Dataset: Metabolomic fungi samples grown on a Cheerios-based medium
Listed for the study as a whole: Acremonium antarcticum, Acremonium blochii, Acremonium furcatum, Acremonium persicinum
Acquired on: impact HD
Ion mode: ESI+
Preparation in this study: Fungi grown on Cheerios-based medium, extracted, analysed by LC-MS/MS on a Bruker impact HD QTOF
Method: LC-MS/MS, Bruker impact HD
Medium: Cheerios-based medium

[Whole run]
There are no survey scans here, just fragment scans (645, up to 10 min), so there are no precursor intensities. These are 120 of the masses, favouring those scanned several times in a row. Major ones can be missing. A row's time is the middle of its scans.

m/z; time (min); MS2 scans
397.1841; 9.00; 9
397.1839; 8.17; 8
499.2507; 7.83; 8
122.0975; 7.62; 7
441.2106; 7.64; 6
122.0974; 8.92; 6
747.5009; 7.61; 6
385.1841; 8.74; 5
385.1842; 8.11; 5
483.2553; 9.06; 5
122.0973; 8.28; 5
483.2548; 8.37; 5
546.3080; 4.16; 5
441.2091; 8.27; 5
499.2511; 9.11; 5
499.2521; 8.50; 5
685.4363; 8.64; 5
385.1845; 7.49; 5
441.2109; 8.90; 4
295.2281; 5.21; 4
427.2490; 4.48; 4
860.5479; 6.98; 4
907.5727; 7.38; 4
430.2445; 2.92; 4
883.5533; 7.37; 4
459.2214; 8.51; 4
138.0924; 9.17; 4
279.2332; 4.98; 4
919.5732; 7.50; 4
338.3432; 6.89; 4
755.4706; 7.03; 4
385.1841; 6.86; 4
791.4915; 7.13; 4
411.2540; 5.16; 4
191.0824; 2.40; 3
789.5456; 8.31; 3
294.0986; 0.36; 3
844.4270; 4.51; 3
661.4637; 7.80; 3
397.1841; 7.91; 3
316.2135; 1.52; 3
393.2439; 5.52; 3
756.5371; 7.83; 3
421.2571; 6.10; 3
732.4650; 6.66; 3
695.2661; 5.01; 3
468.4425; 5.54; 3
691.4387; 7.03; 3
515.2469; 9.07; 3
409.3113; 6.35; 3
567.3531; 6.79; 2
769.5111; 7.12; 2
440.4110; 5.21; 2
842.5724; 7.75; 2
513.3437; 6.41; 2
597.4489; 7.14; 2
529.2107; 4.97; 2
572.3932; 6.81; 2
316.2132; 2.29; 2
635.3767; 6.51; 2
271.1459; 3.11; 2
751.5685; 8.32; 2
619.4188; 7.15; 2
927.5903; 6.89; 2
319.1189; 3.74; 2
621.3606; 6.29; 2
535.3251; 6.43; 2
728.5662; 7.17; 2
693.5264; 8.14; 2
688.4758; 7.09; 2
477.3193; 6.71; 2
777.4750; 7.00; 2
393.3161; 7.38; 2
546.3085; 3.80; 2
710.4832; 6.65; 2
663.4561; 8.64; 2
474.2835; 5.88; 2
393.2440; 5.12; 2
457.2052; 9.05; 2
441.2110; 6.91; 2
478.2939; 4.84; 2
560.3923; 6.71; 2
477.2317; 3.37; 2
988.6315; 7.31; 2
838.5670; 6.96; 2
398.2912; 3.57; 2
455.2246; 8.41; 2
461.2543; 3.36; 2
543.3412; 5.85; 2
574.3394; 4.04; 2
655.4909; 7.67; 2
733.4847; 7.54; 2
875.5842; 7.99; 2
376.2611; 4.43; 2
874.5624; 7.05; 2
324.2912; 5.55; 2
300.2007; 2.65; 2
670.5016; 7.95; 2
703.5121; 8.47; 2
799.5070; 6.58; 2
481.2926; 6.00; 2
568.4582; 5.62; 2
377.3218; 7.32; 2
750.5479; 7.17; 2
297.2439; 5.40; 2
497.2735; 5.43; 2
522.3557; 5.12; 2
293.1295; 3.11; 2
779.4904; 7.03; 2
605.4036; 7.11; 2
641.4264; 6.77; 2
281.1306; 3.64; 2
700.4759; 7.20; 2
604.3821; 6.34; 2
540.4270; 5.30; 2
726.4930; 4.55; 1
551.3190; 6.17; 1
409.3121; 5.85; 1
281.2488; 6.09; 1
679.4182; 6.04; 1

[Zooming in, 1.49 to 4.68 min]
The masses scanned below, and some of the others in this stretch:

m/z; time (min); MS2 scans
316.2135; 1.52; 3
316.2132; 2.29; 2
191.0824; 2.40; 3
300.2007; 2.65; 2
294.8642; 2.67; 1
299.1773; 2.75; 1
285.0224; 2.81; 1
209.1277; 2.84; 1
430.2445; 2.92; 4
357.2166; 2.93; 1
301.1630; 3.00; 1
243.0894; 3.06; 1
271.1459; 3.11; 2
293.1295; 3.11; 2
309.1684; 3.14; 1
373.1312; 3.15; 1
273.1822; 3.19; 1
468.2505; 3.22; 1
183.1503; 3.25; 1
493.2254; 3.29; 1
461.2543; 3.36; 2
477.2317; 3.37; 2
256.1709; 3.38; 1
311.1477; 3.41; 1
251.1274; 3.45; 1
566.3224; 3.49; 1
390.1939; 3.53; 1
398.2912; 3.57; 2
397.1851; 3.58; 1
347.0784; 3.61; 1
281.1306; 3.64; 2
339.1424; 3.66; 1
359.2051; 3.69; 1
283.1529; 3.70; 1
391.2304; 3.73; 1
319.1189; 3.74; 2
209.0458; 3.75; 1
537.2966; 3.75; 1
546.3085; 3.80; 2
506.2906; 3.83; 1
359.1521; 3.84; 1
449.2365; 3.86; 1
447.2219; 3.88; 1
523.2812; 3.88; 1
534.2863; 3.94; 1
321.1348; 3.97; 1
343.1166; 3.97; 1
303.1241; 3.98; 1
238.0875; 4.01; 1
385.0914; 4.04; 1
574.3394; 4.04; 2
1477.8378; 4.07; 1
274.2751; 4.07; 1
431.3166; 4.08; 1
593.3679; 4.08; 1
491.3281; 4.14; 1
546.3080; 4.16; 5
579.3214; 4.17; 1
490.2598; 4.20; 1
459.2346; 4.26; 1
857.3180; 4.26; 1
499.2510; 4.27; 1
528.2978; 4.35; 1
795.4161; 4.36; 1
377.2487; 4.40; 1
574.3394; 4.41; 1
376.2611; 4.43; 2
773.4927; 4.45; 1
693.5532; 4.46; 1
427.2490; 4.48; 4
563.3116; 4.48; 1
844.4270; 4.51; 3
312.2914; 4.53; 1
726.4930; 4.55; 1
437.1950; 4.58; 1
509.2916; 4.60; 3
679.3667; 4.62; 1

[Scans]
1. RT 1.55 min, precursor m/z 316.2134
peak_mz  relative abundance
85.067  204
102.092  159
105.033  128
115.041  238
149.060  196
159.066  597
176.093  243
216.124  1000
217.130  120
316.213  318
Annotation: [M+H]+ of C16H29NO5; best candidate, uncertain: COC(=O)CCC(=O)OCCN1C(C)(C)CC(O)CC1(C)C.
Fragment ions:
- 316.213 = precursor
- 216.124 = C10H18NO4+
- 176.093 = C7H14NO4+
- 159.066 = C7H11O4+
- 149.060 = C9H9O2+
- 105.033 = C7H5O+
- 102.092 = C5H12NO+
Candidates for C16H29NO5 [M+H]+, with the chance of each:
- COC(=O)CCC(=O)OCCN1C(C)(C)CC(O)CC1(C)C: 0.52
- C=C(CC(=O)OC)OOCCN1C(C)(C)CC(O)CC1(C)C: 0.06
- COC(=O)CCC(=O)OCCN1C(C)(C)CCC(O)C1(C)C: 0.03
- other: 0.39

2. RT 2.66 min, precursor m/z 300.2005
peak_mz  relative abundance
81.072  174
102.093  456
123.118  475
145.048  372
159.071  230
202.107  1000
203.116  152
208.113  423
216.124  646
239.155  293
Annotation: Reads as magnesium adduct ion (MgC12H31NO4Na+).

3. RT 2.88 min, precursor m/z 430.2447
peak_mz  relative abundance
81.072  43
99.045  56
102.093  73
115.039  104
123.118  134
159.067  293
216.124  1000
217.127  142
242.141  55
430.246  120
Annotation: [M+H]+ of C21H35NO8, probably COC(=O)CCC(=O)OCCN1C(C)(C)CC(OC(=O)CCC(=O)OC)CC1(C)C.
Fragment ions:
- 430.246 = precursor
- 242.141 = C12H20NO4+
- 216.124 = C10H18NO4+
- 159.067 = C7H11O4+ (*CCOC(=O)CCC(=O)OC)
- 123.118 = C9H15+
- 115.039 = C5H7O3+ (*C(=O)CCC(=O)OC)
- 102.093 = C5H12NO+
- 99.045 = C5H7O2+
Candidates for C21H35NO8 [M+H]+, with the chance of each:
- COC(=O)CCC(=O)OCCN1C(C)(C)CC(OC(=O)CCC(=O)OC)CC1(C)C: 0.78
- other: 0.22

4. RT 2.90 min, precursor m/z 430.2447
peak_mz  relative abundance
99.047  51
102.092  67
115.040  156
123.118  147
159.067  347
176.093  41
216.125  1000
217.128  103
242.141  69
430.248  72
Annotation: [M+H]+ of C21H35NO8, probably COC(=O)CCC(=O)OCCN1C(C)(C)CC(OC(=O)CCC(=O)OC)CC1(C)C.
Fragment ions:
- 430.248 = precursor
- 242.141 = C12H20NO4+
- 216.125 = C10H18NO4+
- 176.093 = C7H14NO4+
- 159.067 = C7H11O4+ (*CCOC(=O)CCC(=O)OC)
- 123.118 = C9H15+
- 115.040 = C5H7O3+ (*C(=O)CCC(=O)OC)
- 102.092 = C5H12NO+
Candidates for C21H35NO8 [M+H]+, with the chance of each:
- COC(=O)CCC(=O)OCCN1C(C)(C)CC(OC(=O)CCC(=O)OC)CC1(C)C: 0.78
- other: 0.22

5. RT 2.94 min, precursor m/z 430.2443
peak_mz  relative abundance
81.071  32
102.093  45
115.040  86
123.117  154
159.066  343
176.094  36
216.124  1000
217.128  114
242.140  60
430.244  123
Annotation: [M+H]+ of C21H35NO8, probably COC(=O)CCC(=O)OCCN1C(C)(C)CC(OC(=O)CCC(=O)OC)CC1(C)C. Class: Carboxylic acids and derivatives.
Fragment ions:
- 430.244 = precursor
- 242.140 = C12H20NO4+
- 216.124 = C10H18NO4+
- 159.066 = C7H11O4+ (*CCOC(=O)CCC(=O)OC)
- 123.117 = C9H15+
- 115.040 = C5H7O3+ (*C(=O)CCC(=O)OC)
- 102.093 = C5H12NO+
Candidates for C21H35NO8 [M+H]+, with the chance of each:
- COC(=O)CCC(=O)OCCN1C(C)(C)CC(OC(=O)CCC(=O)OC)CC1(C)C: 0.78
- other: 0.22

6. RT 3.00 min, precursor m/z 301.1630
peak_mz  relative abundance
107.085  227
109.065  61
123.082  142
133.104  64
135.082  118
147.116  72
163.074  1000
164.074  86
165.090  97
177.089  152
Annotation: Low-mass fragments fit 135.082 C9H11O+.

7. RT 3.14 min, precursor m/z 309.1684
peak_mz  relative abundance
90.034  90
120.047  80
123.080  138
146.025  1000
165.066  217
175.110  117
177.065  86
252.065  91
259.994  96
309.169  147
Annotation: Low-mass fragments fit 90.034 C6H4N+.

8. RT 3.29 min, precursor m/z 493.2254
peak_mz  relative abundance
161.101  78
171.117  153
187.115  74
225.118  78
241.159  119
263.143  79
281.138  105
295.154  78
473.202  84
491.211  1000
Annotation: Unknown.

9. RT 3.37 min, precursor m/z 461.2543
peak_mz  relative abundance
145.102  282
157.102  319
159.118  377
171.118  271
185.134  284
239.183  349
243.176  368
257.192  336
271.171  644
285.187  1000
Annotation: Low-mass fragments fit 171.118 C13H15+, 159.118 C12H15+, 145.102 C11H13+.

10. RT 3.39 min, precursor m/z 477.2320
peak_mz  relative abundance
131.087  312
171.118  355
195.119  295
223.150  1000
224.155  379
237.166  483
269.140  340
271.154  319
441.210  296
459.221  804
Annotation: Neutral losses: H2O to 459.221, 2 H2O to 441.210. Low-mass fragments fit 171.118 C13H15+, 131.087 C10H11+. Tentative formulas, best first: C20H38NaO11+ 0.33.

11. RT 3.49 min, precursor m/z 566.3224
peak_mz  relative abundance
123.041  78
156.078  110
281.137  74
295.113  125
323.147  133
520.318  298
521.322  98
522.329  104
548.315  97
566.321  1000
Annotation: Neutral losses: H2O to 548.315, CH2O2 to 520.318.

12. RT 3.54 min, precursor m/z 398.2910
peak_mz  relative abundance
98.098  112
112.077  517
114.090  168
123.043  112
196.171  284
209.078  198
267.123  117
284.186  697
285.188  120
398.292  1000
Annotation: The ion is C22H40NO5+. This scan alone may not settle the call.
Fragment ions:
- 398.292 = precursor
- 284.186 = C15H26NO4+
- 196.171 = C12H22NO+
- 112.077 = C6H10NO+
- 98.098 = C6H12N+

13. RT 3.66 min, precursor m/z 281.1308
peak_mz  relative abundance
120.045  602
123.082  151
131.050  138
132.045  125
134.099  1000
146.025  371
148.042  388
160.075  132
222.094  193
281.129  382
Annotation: The ion is C17H17N2O2+.
Fragment ions:
- 281.129 = precursor
- 222.094 = C15H12NO+
- 148.042 = C8H6NO2+
- 132.045 = C8H6NO+
- 131.050 = C9H7O+
- 123.082 = C8H11O+
- 120.045 = C7H6NO+

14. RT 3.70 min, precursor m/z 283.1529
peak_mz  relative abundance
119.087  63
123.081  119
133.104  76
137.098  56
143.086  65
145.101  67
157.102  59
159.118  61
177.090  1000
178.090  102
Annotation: Tentative composition C15H23O5+. Another ion of the same compound would help confirm this.

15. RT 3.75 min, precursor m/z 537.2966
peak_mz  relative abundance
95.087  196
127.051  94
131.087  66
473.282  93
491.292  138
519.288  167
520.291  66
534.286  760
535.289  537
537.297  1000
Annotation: Neutral losses: H2O to 519.288, CH2O2 to 491.292, CH2O2 + H2O to 473.282. Low-mass fragments fit 131.087 C10H11+, 95.087 C7H11+.

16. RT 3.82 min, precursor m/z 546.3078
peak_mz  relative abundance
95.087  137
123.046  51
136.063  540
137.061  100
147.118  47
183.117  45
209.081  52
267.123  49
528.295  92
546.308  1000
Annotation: Low-mass fragments fit 147.118 C11H15+, 95.087 C7H11+.

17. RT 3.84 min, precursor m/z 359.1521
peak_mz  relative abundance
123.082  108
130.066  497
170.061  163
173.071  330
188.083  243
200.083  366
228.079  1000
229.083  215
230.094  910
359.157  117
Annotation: Likely formula C21H18N4O2 ([M+H]+, ion C21H19N4O2+). Class: Diazanaphthalenes.
Fragment ions:
- 359.157 = precursor
- 230.094 = C12H12N3O2+
- 228.079 = C12H10N3O2+
- 200.083 = C11H10N3O+
- 188.083 = C10H10N3O+
- 173.071 = C10H9N2O+
- 170.061 = C11H8NO+
- 130.066 = C9H8N+
- 123.082 = C8H11O+

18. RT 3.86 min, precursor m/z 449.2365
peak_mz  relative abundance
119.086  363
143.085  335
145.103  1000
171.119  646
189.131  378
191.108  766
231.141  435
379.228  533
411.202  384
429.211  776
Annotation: Low-mass fragments fit 171.119 C13H15+, 145.103 C11H13+, 119.086 C9H11+. Tentative formulas, best first: C25H37O5S+ 0.19.

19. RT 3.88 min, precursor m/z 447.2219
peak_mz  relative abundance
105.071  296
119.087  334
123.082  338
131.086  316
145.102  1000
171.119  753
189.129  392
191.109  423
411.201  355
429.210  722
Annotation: Neutral losses: 2 H2O to 411.201. Tentative formulas, best first: C25H35O5S+ 0.66; C28H31O5+ 0.33. Under C25H35O5S+: peaks explained: 429.210 C25H33O4S+, 411.201 C25H31O3S+, 191.109 C12H15O2+, 189.129 C13H17O+, 171.119 C13H15+, 145.102 C11H13+, 131.086 C10H11+, 123.082 C8H11O+, 119.087 C9H11+, 105.071 C8H9+.

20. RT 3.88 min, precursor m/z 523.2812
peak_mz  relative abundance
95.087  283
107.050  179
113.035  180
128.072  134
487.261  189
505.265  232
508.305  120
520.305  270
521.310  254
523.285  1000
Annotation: Neutral losses: 2 H2O to 487.261. Low-mass fragments fit 113.035 C4H5N2O2+, 95.087 C7H11+.

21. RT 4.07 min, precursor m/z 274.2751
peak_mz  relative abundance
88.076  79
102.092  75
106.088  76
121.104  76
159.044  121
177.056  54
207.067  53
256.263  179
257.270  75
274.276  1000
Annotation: The ion is C16H36NO2+. This scan alone may not settle the call.

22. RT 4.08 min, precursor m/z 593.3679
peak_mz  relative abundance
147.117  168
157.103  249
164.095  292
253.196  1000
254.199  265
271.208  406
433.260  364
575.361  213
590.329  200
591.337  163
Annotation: Likely formula C33H52O9 ([M+H]+, ion C33H53O9+).
Fragment ions:
- 575.361 = C33H51O8+
- 433.260 = C25H37O6+
- 271.208 = C19H27O+
- 253.196 = C19H25+
- 157.103 = C12H13+
- 147.117 = C11H15+

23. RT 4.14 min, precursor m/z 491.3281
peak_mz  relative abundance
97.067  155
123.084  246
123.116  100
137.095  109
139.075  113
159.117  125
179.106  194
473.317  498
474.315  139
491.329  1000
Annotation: Neutral losses: H2O to 473.317. Low-mass fragments fit 97.067 C6H9O+.

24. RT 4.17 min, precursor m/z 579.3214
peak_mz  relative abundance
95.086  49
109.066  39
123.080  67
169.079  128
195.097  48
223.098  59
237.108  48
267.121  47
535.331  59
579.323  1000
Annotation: Neutral losses: CO2 to 535.331. Low-mass fragments fit 95.086 C7H11+.

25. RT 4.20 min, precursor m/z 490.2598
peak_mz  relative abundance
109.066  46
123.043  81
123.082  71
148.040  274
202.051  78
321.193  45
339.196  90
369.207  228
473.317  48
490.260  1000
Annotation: Likely formula C30H35NO5 ([M+H]+, ion C30H36NO5+). This scan alone may not settle the call.
Fragment ions:
- 490.260 = precursor
- 369.207 = C23H29O4+
- 339.196 = C22H27O3+
- 202.051 = C11H8NO3+
- 148.040 = C8H6NO2+
- 123.082 = C8H11O+
- 109.066 = C7H9O+
Candidates for C30H35NO5 [M+H]+, with the chance of each:
- decaturin C, CC1=CCC2C34CCC(O)(OC3)C(C)(C)C4CCC2(C)C12Cc1c(cc(-c3cccnc3)oc1=O)O2: 0.12
- other: 0.88

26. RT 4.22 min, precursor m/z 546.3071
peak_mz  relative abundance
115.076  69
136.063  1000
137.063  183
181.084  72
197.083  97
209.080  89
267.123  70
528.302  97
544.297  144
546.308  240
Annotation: No annotation.

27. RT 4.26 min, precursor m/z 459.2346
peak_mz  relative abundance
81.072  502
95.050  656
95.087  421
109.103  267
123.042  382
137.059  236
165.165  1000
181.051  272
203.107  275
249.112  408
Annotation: Tentative composition C24H36NaO7+. This scan alone may not settle the call.
Fragment ions:
- 203.107 = C13H15O2+
- 181.051 = C9H9O4+
- 165.165 = C12H21+
- 109.103 = C8H13+
- 95.087 = C7H11+
- 95.050 = C6H7O+

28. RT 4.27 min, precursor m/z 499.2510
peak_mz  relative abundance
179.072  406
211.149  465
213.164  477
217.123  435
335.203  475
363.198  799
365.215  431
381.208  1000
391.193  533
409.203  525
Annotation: Unassigned.

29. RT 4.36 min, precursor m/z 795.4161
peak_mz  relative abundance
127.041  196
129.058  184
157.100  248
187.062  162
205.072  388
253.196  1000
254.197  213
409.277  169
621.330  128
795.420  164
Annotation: Low-mass fragments fit 127.041 C6H7O3+.

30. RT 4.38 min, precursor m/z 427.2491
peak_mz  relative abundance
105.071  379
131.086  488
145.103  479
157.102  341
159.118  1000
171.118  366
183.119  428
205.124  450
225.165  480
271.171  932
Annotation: Tentative formulas, best first: C26H35O5+ 0.86; C21H35N2O7+ 0.08. Under C26H35O5+: peaks explained: 271.171 C18H23O2+, 225.165 C17H21+, 205.124 C13H17O2+, 183.119 C14H15+, 171.118 C13H15+, 159.118 C12H15+, 157.102 C12H13+, 145.103 C11H13+, 131.086 C10H11+, 105.071 C8H9+. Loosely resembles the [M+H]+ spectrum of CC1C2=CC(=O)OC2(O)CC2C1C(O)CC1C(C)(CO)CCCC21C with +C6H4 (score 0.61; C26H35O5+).

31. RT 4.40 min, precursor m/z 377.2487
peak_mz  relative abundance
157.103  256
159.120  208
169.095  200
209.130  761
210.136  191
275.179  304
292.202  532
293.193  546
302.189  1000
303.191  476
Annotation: Low-mass fragments fit 157.103 C12H13+.

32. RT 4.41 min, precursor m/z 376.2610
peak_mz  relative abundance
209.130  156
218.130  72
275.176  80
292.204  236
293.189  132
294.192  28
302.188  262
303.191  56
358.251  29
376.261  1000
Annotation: [M+H]+ of C21H33N3O3, probably CC(C)(C)C(=O)Nc1cc(NC(=O)C(C)(C)C)cc(NC(=O)C(C)(C)C)c1.
Fragment ions:
- 376.261 = precursor
- 358.251 = C21H32N3O2+
- 302.188 = C17H24N3O2+
- 293.189 = C16H25N2O3+
- 292.204 = C16H26N3O2+ (*Nc1cc(NC(=O)C(C)(C)C)cc(NC(=O)C(C)(C)C)c1)
- 275.176 = C16H23N2O2+ (*c1cc(NC(=O)C(C)(C)C)cc(NC(=O)C(C)(C)C)c1)
- 218.130 = C12H16N3O+
- 209.130 = C11H17N2O2+
Candidates for C21H33N3O3 [M+H]+, with the chance of each:
- CC(C)(C)C(=O)Nc1cc(NC(=O)C(C)(C)C)cc(NC(=O)C(C)(C)C)c1: 0.71
- other: 0.29

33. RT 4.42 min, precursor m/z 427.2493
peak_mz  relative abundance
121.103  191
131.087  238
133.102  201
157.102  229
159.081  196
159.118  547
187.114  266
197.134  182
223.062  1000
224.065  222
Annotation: Tentative composition C26H35O5+.
Fragment ions:
- 223.062 = C11H11O5+
- 197.134 = C15H17+
- 187.114 = C13H15O+
- 159.118 = C12H15+
- 159.081 = C11H11O+
- 157.102 = C12H13+
- 133.102 = C10H13+
- 131.087 = C10H11+
- 121.103 = C9H13+

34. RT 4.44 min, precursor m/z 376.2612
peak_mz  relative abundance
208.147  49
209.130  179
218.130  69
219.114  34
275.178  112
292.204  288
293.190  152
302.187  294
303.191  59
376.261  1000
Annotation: [M+H]+ of C21H33N3O3, probably CC(C)(C)C(=O)Nc1cc(NC(=O)C(C)(C)C)cc(NC(=O)C(C)(C)C)c1.
Fragment ions:
- 376.261 = precursor
- 302.187 = C17H24N3O2+
- 293.190 = C16H25N2O3+
- 292.204 = C16H26N3O2+ (*Nc1cc(NC(=O)C(C)(C)C)cc(NC(=O)C(C)(C)C)c1)
- 275.178 = C16H23N2O2+ (*c1cc(NC(=O)C(C)(C)C)cc(NC(=O)C(C)(C)C)c1)
- 219.114 = C12H15N2O2+
- 218.130 = C12H16N3O+
- 209.130 = C11H17N2O2+
- 208.147 = C11H18N3O+
Candidates for C21H33N3O3 [M+H]+, with the chance of each:
- CC(C)(C)C(=O)Nc1cc(NC(=O)C(C)(C)C)cc(NC(=O)C(C)(C)C)c1: 0.71
- other: 0.29

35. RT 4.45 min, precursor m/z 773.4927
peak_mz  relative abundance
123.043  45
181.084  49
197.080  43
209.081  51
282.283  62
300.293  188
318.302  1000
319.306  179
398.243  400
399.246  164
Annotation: Appears at about the same time as scan 32, and together they fit one molecule, C21H33N3O3, as [M+H]+ there and [2M+Na]+ here. That would make the ion C42H66N6NaO6+.
Fragment ions:
- 318.302 = C18H40NO3+
- 300.293 = C18H38NO2+
- 282.283 = C18H36NO+

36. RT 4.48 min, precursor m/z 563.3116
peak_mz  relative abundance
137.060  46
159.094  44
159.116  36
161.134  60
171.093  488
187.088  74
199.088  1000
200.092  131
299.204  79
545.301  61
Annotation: [M+H]+ of C33H42N2O6. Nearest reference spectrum Teraspiridole A, CC(=O)OC1CC2C(C)(C)OC(=O)C=CC2(C)C2CCC3(C)OC4(CC3C12C)c1ccccc1N1C(=O)C(C)NC14; the fit is partial, so an isomer is as likely.
Fragment ions:
- 545.301 = C33H41N2O5+
- 299.204 = C20H27O2+
- 199.088 = C12H11N2O+
- 187.088 = C11H11N2O+
- 171.093 = C11H11N2+
- 161.134 = C12H17+
- 159.094 = C10H11N2+

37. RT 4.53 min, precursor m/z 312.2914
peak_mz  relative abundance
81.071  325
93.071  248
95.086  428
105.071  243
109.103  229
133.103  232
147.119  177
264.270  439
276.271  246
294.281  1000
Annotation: Tentatively the lipid SPB 19:2;O2 (C19H37NO2, [M+H]+).
Fragment ions:
- 294.281 = C19H36NO+
- 276.271 = C19H34N+
- 264.270 = C18H34N+
- 147.119 = C11H15+
- 133.103 = C10H13+
- 109.103 = C8H13+
- 105.071 = C8H9+
- 95.086 = C7H11+
- 93.071 = C7H9+
- 81.071 = C6H9+

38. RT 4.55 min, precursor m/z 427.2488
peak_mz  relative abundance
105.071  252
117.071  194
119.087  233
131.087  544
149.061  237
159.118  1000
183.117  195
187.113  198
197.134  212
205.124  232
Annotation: Tentative composition C26H35O5+. This scan alone may not settle the call.
Fragment ions:
- 205.124 = C13H17O2+
- 197.134 = C15H17+
- 187.113 = C13H15O+
- 183.117 = C14H15+
- 159.118 = C12H15+
- 149.061 = C9H9O2+
- 131.087 = C10H11+
- 119.087 = C9H11+
- 117.071 = C9H9+
- 105.071 = C8H9+

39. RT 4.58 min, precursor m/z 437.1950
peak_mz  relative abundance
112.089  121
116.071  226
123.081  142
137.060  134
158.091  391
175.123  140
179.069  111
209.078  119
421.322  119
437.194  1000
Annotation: Tentative composition C24H30NaO6+. This scan alone may not settle the call.

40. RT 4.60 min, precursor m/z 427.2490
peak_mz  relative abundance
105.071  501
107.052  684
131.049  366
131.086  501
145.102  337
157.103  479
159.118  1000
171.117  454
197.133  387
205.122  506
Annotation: The ion is C26H35O5+. This scan alone may not settle the call.
Fragment ions:
- 205.122 = C13H17O2+
- 197.133 = C15H17+
- 171.117 = C13H15+
- 159.118 = C12H15+
- 157.103 = C12H13+
- 145.102 = C11H13+
- 131.086 = C10H11+
- 131.049 = C9H7O+
- 105.071 = C8H9+

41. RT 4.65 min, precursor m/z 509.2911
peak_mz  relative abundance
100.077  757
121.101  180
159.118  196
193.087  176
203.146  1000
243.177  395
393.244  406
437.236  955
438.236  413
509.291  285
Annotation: Tentative composition C29H42NaO6+. Another ion of the same compound would help confirm this.
Fragment ions:
- 509.291 = precursor
- 243.177 = C17H23O+
- 203.146 = C14H19O+
- 193.087 = C11H13O3+
- 159.118 = C12H15+
- 121.101 = C9H13+

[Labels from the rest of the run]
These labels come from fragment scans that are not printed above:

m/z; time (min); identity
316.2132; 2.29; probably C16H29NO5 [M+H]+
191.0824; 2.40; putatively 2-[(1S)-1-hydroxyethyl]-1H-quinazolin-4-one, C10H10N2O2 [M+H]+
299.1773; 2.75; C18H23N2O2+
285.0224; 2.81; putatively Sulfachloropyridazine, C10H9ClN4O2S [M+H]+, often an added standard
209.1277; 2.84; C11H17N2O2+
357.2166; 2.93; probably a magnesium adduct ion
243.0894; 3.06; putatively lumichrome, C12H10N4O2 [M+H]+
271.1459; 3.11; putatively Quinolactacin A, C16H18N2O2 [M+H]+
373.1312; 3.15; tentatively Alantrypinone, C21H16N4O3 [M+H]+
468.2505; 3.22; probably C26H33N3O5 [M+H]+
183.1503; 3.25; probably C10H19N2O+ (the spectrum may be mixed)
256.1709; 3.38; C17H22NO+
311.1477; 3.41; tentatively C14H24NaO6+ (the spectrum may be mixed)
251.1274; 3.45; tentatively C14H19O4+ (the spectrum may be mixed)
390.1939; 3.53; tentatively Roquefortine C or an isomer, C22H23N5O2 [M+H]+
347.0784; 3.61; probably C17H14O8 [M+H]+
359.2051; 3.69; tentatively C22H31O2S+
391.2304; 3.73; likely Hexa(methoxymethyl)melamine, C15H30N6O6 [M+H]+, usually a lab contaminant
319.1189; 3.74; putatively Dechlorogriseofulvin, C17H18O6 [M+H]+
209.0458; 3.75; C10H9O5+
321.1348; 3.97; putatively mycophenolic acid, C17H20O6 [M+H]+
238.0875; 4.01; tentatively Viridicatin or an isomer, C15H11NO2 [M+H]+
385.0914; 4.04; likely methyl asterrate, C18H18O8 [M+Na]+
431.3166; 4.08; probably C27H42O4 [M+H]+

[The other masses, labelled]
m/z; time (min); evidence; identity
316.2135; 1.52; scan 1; tentatively COC(=O)CCC(=O)OCCN1C(C)(C)CC(O)CC1(C)C, C16H29NO5 [M+H]+, usually a lab contaminant
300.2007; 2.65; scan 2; probably a magnesium adduct ion
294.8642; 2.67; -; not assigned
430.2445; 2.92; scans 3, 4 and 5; likely COC(=O)CCC(=O)OCCN1C(C)(C)CC(OC(=O)CCC(=O)OC)CC1(C)C, C21H35NO8 [M+H]+, usually a lab contaminant
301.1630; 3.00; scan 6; not assigned
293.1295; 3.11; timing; probably [M+Na]+ of the molecule that gives 271.1459 (putatively Quinolactacin A)
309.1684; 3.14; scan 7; not assigned
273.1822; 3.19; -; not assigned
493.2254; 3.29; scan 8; not assigned
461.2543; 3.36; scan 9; not assigned
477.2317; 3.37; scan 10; not assigned
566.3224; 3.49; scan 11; not assigned
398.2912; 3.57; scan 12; probably C22H40NO5+
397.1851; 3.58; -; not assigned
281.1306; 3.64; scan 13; C17H17N2O2+
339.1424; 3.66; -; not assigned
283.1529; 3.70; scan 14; tentatively C15H23O5+
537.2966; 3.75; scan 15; not assigned
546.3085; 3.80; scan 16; not assigned
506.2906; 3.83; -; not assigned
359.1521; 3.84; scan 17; probably C21H18N4O2 [M+H]+
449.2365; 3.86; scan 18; not assigned
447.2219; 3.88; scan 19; not assigned
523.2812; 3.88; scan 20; not assigned
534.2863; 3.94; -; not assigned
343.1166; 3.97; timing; probably [M+Na]+ of the molecule that gives 321.1348 (putatively mycophenolic acid)
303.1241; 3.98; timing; probably [M+H-H2O]+ of the molecule that gives 321.1348 (putatively mycophenolic acid)
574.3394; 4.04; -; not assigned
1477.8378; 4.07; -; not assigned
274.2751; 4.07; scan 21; probably C16H36NO2+
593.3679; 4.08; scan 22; probably C33H52O9 [M+H]+
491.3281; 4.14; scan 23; not assigned
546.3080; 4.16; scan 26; not assigned
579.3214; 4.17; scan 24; not assigned
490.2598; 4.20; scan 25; probably C30H35NO5 [M+H]+
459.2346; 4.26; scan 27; tentatively C24H36NaO7+
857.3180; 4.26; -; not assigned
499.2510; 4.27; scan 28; not assigned
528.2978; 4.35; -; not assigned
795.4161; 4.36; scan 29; not assigned
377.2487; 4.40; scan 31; not assigned
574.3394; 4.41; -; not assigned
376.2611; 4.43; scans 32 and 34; likely CC(C)(C)C(=O)Nc1cc(NC(=O)C(C)(C)C)cc(NC(=O)C(C)(C)C)c1, C21H33N3O3 [M+H]+, usually a lab contaminant
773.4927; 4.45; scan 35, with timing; probably [2M+Na]+ of the molecule that gives 376.2611 (C21H33N3O3), usually a lab contaminant
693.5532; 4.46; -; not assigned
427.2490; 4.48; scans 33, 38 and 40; tentatively C26H35O5+
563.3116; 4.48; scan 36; tentatively Teraspiridole A or an isomer, C33H42N2O6 [M+H]+
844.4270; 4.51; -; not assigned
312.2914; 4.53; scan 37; tentatively SPB 19:2;O2, C19H37NO2 [M+H]+
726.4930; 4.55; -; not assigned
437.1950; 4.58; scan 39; tentatively C24H30NaO6+
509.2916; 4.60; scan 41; tentatively C29H42NaO6+
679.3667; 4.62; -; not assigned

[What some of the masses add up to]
- At 3.11 min, 2 masses probably come from one molecule, putatively Quinolactacin A (C16H18N2O2): 271.1459 [M+H]+ and 293.1295 [M+Na]+.
- At 3.97 min, 3 masses probably come from one molecule, putatively mycophenolic acid (C17H20O6): 321.1348 [M+H]+, 343.1166 [M+Na]+ and 303.1241 [M+H-H2O]+.
- At 4.43 min, 2 masses probably come from one molecule, likely CC(C)(C)C(=O)Nc1cc(NC(=O)C(C)(C)C)cc(NC(=O)C(C)(C)C)c1 (C21H33N3O3), usually a lab contaminant: 376.2611 [M+H]+ and 773.4927 [2M+Na]+.